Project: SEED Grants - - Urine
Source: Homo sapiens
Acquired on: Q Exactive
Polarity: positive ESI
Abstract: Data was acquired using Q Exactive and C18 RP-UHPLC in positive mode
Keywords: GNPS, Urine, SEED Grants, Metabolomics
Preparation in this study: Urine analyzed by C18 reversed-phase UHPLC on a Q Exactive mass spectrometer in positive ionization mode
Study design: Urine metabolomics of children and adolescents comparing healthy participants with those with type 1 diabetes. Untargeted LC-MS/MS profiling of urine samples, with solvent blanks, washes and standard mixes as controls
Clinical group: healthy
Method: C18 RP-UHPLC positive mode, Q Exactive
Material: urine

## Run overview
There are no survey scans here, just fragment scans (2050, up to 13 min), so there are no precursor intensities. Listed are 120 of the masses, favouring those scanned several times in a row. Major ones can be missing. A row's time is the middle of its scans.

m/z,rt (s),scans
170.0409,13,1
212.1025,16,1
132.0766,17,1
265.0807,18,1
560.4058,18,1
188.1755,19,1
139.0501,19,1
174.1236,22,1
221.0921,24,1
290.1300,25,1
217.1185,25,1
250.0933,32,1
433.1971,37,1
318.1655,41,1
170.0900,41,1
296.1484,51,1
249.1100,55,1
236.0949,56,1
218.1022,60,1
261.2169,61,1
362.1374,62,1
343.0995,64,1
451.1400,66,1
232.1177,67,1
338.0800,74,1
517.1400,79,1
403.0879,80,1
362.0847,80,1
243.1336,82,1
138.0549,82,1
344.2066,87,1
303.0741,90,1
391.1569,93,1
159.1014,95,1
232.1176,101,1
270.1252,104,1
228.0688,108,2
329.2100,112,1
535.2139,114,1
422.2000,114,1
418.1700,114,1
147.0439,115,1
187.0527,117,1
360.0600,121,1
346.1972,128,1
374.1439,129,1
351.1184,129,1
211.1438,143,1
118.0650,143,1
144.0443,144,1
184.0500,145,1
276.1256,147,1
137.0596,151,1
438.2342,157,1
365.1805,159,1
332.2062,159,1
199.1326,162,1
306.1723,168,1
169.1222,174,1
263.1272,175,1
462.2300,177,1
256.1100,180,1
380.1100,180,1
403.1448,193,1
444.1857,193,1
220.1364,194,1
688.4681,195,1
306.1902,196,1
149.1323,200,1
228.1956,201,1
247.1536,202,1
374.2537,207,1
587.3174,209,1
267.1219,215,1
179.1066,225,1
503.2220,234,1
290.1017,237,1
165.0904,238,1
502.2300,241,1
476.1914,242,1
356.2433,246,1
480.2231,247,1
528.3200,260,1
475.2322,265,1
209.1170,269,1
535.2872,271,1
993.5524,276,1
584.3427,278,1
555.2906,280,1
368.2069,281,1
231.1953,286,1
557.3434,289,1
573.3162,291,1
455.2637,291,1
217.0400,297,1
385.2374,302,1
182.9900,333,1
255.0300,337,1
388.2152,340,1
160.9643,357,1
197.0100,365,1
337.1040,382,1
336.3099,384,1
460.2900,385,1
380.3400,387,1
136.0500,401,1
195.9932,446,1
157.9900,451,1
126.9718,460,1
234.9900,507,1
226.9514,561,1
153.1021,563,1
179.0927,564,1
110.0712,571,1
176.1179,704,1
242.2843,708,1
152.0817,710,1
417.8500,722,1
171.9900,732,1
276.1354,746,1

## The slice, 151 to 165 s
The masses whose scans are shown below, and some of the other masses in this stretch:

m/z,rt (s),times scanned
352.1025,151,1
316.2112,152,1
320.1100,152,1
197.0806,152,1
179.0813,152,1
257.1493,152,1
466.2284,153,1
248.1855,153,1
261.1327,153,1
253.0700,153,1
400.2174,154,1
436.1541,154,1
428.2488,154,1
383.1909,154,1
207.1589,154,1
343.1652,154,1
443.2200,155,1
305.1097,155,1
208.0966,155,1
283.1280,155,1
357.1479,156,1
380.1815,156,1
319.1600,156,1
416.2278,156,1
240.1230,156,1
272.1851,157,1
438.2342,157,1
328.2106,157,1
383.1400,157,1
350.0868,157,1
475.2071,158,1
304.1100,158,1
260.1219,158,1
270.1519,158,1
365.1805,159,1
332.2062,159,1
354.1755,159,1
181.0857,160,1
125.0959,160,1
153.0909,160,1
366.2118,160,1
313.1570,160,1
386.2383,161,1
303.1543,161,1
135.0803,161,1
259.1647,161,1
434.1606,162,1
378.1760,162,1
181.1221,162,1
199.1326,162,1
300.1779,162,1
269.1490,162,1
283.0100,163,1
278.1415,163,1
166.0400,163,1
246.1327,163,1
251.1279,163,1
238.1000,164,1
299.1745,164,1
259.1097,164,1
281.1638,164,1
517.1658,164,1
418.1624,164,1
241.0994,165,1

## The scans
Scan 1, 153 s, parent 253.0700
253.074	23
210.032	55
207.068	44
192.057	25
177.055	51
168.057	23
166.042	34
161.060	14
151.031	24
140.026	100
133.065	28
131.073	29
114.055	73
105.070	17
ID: By mass alone: 114.055 C5H8NO2+, 105.070 C8H9+.

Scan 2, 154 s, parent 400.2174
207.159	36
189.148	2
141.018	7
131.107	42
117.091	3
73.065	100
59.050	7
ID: Ion C16H34NO10+, likely [M+NH4]+ of C16H30O10; structure open. (p = 0.97). Likely class: Organooxygen compounds.
Candidates for C16H30O10 [M+NH4]+, with the chance of each:
  COCC(C)OCC(C)OCC(C)OC1OC(C(=O)O)C(O)C(O)C1O (in silico) (14%)
  something else (86%)

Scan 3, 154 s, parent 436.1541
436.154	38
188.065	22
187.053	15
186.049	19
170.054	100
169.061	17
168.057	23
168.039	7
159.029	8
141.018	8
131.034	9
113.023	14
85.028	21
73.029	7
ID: By mass alone: 169.061 C7H9N2O3+, 113.023 C5H5O3+, 85.028 C4H5O2+, 73.029 C3H5O2+.

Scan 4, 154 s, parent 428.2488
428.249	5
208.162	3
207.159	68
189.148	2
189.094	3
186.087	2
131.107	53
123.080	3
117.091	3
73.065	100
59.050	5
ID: Ion C18H38NO10+, likely [M+NH4]+ of C18H34O10; structure open. This scan alone may not settle the call. (p = 0.71)

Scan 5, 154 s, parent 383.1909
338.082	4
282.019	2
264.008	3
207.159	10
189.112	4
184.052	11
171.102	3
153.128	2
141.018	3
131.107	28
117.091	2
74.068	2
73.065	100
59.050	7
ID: Appears at about the same time as scan 2, and the two masses fit one molecule, C16H30O10, as [M+NH4]+ there and [M+H]+ here. So this ion is probably C16H31O10+.

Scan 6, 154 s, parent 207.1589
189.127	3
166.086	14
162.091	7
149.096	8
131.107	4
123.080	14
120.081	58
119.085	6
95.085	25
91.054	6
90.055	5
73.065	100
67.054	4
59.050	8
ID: By mass alone: 120.081 C8H10N+, 73.065 C4H9O+, 59.050 C3H7O+. Commonly read as 120.081 (phenylalanine immonium), though other structures fit.

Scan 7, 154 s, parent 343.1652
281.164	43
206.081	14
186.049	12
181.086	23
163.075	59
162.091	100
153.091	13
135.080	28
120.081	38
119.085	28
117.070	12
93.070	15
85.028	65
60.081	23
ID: Best ion formula, uncertain: C19H23N2O4+. (p = 0.59)

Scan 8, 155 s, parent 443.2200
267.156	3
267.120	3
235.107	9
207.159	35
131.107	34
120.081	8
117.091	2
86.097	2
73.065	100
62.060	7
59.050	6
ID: By mass alone: 131.107 C7H15O2+, 120.081 C8H10N+, 73.065 C4H9O+, 62.060 C2H8NO+, 59.050 C3H7O+. Tentative formulas, best first: C21H35N2O6S+ 0.50.

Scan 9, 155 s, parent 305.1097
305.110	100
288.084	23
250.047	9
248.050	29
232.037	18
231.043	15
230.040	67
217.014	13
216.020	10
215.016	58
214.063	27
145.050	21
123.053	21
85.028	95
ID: Losses from the precursor: NH3 to 288.084. Best ion formula, uncertain: C13H18N2NaO5+. This scan alone may not settle the call.

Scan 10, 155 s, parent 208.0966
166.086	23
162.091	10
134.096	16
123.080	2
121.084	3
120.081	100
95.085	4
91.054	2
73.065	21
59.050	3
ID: [M+H]+ of C11H13NO3. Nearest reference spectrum N-acetylphenylalanine, CC(=O)NC(Cc1ccccc1)C(=O)O; the fit is partial, so an isomer is as likely. Belongs to Carboxylic acids and derivatives.

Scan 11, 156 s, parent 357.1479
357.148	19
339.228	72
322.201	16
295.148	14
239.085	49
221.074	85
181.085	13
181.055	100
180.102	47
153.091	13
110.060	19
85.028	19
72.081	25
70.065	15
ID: By mass alone: 110.060 C6H8NO+, 85.028 C4H5O2+, 72.081 C4H10N+, 70.065 C4H8N+. Commonly read as 70.065 (proline immonium), though other structures fit.

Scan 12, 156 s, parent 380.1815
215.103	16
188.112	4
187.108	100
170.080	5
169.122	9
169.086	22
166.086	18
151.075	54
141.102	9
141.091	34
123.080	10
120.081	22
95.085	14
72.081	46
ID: [M+H]+ of C18H25N3O6; a weak lead is Asp-Val-Phe, CC(C)C(NC(=O)C(N)CC(=O)O)C(=O)NC(Cc1ccccc1)C(=O)O or something close to it. (p = 0.52).
Candidates for C18H25N3O6 [M+H]+, with the chance of each:
  Asp-Val-Phe, CC(C)C(NC(=O)C(N)CC(=O)O)C(=O)NC(Cc1ccccc1)C(=O)O (29%)
  something else (71%)

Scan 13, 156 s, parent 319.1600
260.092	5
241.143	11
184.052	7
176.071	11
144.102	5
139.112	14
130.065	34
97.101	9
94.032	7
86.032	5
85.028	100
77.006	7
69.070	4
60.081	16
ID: By mass alone: 130.065 C9H8N+, 97.101 C7H13+, 85.028 C4H5O2+, 60.081 C3H10N+. Commonly read as 130.065 (indole methylene), 85.028 (the acylcarnitine marker), though other structures fit.

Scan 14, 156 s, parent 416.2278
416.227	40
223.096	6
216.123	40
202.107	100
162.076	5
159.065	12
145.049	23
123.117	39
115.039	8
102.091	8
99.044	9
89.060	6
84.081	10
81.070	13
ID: Ion C20H34NO8+, likely [M+H]+ of C20H33NO8; structure open. (p = 0.94)

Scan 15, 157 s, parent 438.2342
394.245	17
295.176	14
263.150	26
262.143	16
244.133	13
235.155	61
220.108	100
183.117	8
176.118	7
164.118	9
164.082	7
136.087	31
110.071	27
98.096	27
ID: Losses from the precursor: CO2 to 394.245, C8H13NO5 to 235.155. By mass alone: 136.087 C7H10N3+, 110.071 C5H8N3+, 98.096 C6H12N+. Commonly read as 110.071 (histidine immonium), though other structures fit. Tentative formulas, best first: C20H32N5O6+ 0.20.

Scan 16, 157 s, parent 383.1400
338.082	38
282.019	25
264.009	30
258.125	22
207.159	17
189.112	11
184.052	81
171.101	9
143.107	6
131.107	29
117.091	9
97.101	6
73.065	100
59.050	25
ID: Losses from the precursor: C2H7N to 338.082. By mass alone: 171.101 C9H15O3+, 131.107 C7H15O2+, 117.091 C6H13O2+, 73.065 C4H9O+, 59.050 C3H7O+.

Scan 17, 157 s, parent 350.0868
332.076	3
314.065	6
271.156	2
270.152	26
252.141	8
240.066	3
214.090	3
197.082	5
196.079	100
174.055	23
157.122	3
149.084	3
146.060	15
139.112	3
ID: Losses from the precursor: C6H8O6 to 174.055. Composition C16H16NO8+; not identified further. This scan alone may not settle the call. Much of the strong signal is not assigned to this ion.

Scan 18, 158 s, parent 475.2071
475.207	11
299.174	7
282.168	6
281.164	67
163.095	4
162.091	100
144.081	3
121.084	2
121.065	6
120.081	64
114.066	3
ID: Ion C24H31N2O8+, likely [M+H]+ of C24H30N2O8; structure open. (p = 0.94). Likely class: Fatty Acyls.
Candidates for C24H30N2O8 [M+H]+, with the chance of each:
  CC(=O)Nc1ccc(CCNCC(OC2OC(C(=O)O)C(O)C(O)C2O)c2ccccc2)cc1 (in silico) (20%)
  something else (80%)

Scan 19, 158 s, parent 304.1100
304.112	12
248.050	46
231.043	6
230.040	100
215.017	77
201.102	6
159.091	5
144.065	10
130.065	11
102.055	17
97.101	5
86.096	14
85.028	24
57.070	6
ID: By mass alone: 144.065 C6H10NO3+, 130.065 C9H8N+, 102.055 C4H8NO2+, 86.096 C5H12N+, 85.028 C4H5O2+.

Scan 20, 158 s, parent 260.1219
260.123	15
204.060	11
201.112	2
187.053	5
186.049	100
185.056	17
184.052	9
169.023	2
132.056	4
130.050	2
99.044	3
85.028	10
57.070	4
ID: Losses from the precursor: C4H8 to 204.060. Tentative formulas, best first: C14H18N3S+ 0.08.

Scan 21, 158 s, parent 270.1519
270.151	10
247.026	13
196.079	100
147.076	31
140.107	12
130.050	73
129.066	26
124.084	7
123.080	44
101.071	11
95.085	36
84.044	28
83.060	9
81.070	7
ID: Best ion formula, uncertain: C13H21N2O4+. What was isolated is the M+1 isotope of that ion. (p = 0.57)

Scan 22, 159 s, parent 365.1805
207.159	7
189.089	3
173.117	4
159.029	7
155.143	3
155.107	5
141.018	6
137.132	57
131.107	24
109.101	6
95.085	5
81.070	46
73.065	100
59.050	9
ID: Best ion formula, uncertain: C16H29O9+. (p = 0.57).
Candidates for C16H28O9 [M+H]+, with the chance of each:
  COC(C)COC(=O)C(C)(C)OCCOC(=O)OC(C)COC(C)=O (10%)
  something else (90%)

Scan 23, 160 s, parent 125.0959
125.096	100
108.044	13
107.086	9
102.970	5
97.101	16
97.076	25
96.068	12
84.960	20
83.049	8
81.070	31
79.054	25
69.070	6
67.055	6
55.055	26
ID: Composition C8H13O+; not identified further. (p = 0.99)

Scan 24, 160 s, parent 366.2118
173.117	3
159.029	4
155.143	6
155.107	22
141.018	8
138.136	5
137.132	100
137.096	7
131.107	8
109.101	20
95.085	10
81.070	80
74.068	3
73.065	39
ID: Ion C16H32NO8+, likely [M+NH4]+ of C16H28O8; structure open. (p = 0.85)

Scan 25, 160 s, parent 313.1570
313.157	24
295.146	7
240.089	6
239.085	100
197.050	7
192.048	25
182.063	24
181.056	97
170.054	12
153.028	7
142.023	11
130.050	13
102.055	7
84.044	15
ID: By mass alone: 130.050 C5H8NO3+, 102.055 C4H8NO2+, 84.044 C4H6NO+. Tentative formulas, best first: C15H25N2O3S+ 0.22.

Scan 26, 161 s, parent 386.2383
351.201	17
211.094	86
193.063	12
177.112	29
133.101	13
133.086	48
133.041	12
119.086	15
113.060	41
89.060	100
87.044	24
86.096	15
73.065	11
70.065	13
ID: Losses from the precursor: H2O + NH3 to 351.201. Ion C16H36NO9+, likely [M+NH4]+ of C16H32O9; structure open. (p = 0.79)

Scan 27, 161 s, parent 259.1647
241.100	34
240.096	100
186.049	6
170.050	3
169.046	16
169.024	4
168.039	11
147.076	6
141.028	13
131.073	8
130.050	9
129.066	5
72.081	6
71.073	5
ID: Composition C12H23N2O4+; not identified further. This scan alone may not settle the call. Much of the strong signal is not assigned to this ion.

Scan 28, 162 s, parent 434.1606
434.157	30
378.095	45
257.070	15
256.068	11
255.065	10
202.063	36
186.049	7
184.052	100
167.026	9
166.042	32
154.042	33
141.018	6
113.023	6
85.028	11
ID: By mass alone: 113.023 C5H5O3+, 85.028 C4H5O2+.

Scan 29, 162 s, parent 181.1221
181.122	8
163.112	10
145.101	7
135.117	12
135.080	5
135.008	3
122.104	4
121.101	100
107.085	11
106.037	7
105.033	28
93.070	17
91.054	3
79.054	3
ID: Composition C11H17O2+; not identified further. (p = 1.00)

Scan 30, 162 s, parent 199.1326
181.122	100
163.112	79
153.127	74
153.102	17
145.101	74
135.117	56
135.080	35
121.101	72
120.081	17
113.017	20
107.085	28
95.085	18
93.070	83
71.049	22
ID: Formula only (level 4): ion C11H19O3+; adduct uncertain.

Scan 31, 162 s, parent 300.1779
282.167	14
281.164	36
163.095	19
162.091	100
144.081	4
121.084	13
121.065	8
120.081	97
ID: Best ion formula, uncertain: C13H27NNaO5+. Another ion of the same compound would help confirm this. (p = 0.57)

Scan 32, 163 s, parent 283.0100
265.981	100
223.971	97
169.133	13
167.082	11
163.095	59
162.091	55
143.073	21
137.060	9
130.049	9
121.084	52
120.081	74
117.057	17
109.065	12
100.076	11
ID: No annotation.

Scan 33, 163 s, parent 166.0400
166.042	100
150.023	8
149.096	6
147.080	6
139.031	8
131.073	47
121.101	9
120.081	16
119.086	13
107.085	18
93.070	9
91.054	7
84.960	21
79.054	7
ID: Ion C9H9ClN+, likely [M+H]+ of C9H8ClN; structure open.

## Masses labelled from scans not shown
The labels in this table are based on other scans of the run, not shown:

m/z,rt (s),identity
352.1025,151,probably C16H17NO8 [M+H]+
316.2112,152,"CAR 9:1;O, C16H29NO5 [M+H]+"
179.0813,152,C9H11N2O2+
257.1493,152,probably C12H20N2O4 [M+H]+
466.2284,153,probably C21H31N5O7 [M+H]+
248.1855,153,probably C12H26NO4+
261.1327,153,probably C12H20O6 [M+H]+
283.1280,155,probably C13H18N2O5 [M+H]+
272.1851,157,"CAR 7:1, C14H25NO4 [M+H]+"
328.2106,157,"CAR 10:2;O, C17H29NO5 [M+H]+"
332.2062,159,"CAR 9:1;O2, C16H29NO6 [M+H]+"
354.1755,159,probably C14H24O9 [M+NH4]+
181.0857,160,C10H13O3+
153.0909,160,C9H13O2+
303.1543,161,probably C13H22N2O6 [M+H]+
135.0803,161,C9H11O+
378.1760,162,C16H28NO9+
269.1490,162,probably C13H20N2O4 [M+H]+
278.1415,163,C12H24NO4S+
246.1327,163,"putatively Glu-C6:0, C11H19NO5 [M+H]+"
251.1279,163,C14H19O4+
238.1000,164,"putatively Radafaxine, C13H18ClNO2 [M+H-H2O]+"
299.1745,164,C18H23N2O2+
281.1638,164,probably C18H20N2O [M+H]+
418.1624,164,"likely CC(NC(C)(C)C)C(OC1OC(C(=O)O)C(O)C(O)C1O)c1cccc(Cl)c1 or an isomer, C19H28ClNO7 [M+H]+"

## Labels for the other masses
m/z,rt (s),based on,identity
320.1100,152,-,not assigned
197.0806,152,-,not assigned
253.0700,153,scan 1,not assigned
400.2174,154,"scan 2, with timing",probably [M+NH4]+ of the molecule that gives 383.1909 (C16H30O10)
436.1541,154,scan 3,not assigned
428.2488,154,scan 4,probably C18H34O10 [M+NH4]+
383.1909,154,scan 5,probably C16H30O10 [M+H]+
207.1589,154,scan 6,not assigned
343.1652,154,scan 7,tentatively C19H23N2O4+
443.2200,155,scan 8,not assigned
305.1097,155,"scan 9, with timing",probably [M+Na]+ of the molecule that gives 283.1280 (C13H18N2O5)
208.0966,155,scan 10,"tentatively N-acetylphenylalanine or an isomer, C11H13NO3 [M+H]+"
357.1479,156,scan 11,not assigned
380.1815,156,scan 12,"tentatively Asp-Val-Phe or an isomer, C18H25N3O6 [M+H]+"
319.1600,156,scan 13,not assigned
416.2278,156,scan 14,probably C20H33NO8 [M+H]+
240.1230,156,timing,probably [M+H-NH3]+ of the molecule that gives 257.1493 (C12H20N2O4)
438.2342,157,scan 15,not assigned
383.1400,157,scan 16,not assigned
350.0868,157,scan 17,probably C16H16NO8+ (the spectrum may be mixed)
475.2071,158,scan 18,probably C24H30N2O8 [M+H]+
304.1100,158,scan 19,not assigned
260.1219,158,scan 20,not assigned
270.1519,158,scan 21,perhaps an isotope peak of C13H21N2O4+
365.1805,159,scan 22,tentatively C16H29O9+
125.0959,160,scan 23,C8H13O+
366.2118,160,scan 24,probably C16H28O8 [M+NH4]+
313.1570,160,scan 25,not assigned
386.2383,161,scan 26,probably C16H32O9 [M+NH4]+
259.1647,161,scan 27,probably C12H23N2O4+ (the spectrum may be mixed)
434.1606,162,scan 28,not assigned
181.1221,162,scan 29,C11H17O2+
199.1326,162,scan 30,C11H19O3+
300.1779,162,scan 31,tentatively C13H27NNaO5+
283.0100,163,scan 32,not assigned
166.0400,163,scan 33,probably C9H8ClN [M+H]+
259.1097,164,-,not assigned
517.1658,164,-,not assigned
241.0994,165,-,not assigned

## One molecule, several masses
- At 152 s, 2 masses probably come from one molecule, C12H20N2O4: 257.1493 [M+H]+ and 240.1230 [M+H-NH3]+.
- At 154 s, 2 masses probably come from one molecule, C16H30O10: 383.1909 [M+H]+ and 400.2174 [M+NH4]+.
- At 155 s, 2 masses probably come from one molecule, C13H18N2O5: 283.1280 [M+H]+ and 305.1097 [M+Na]+.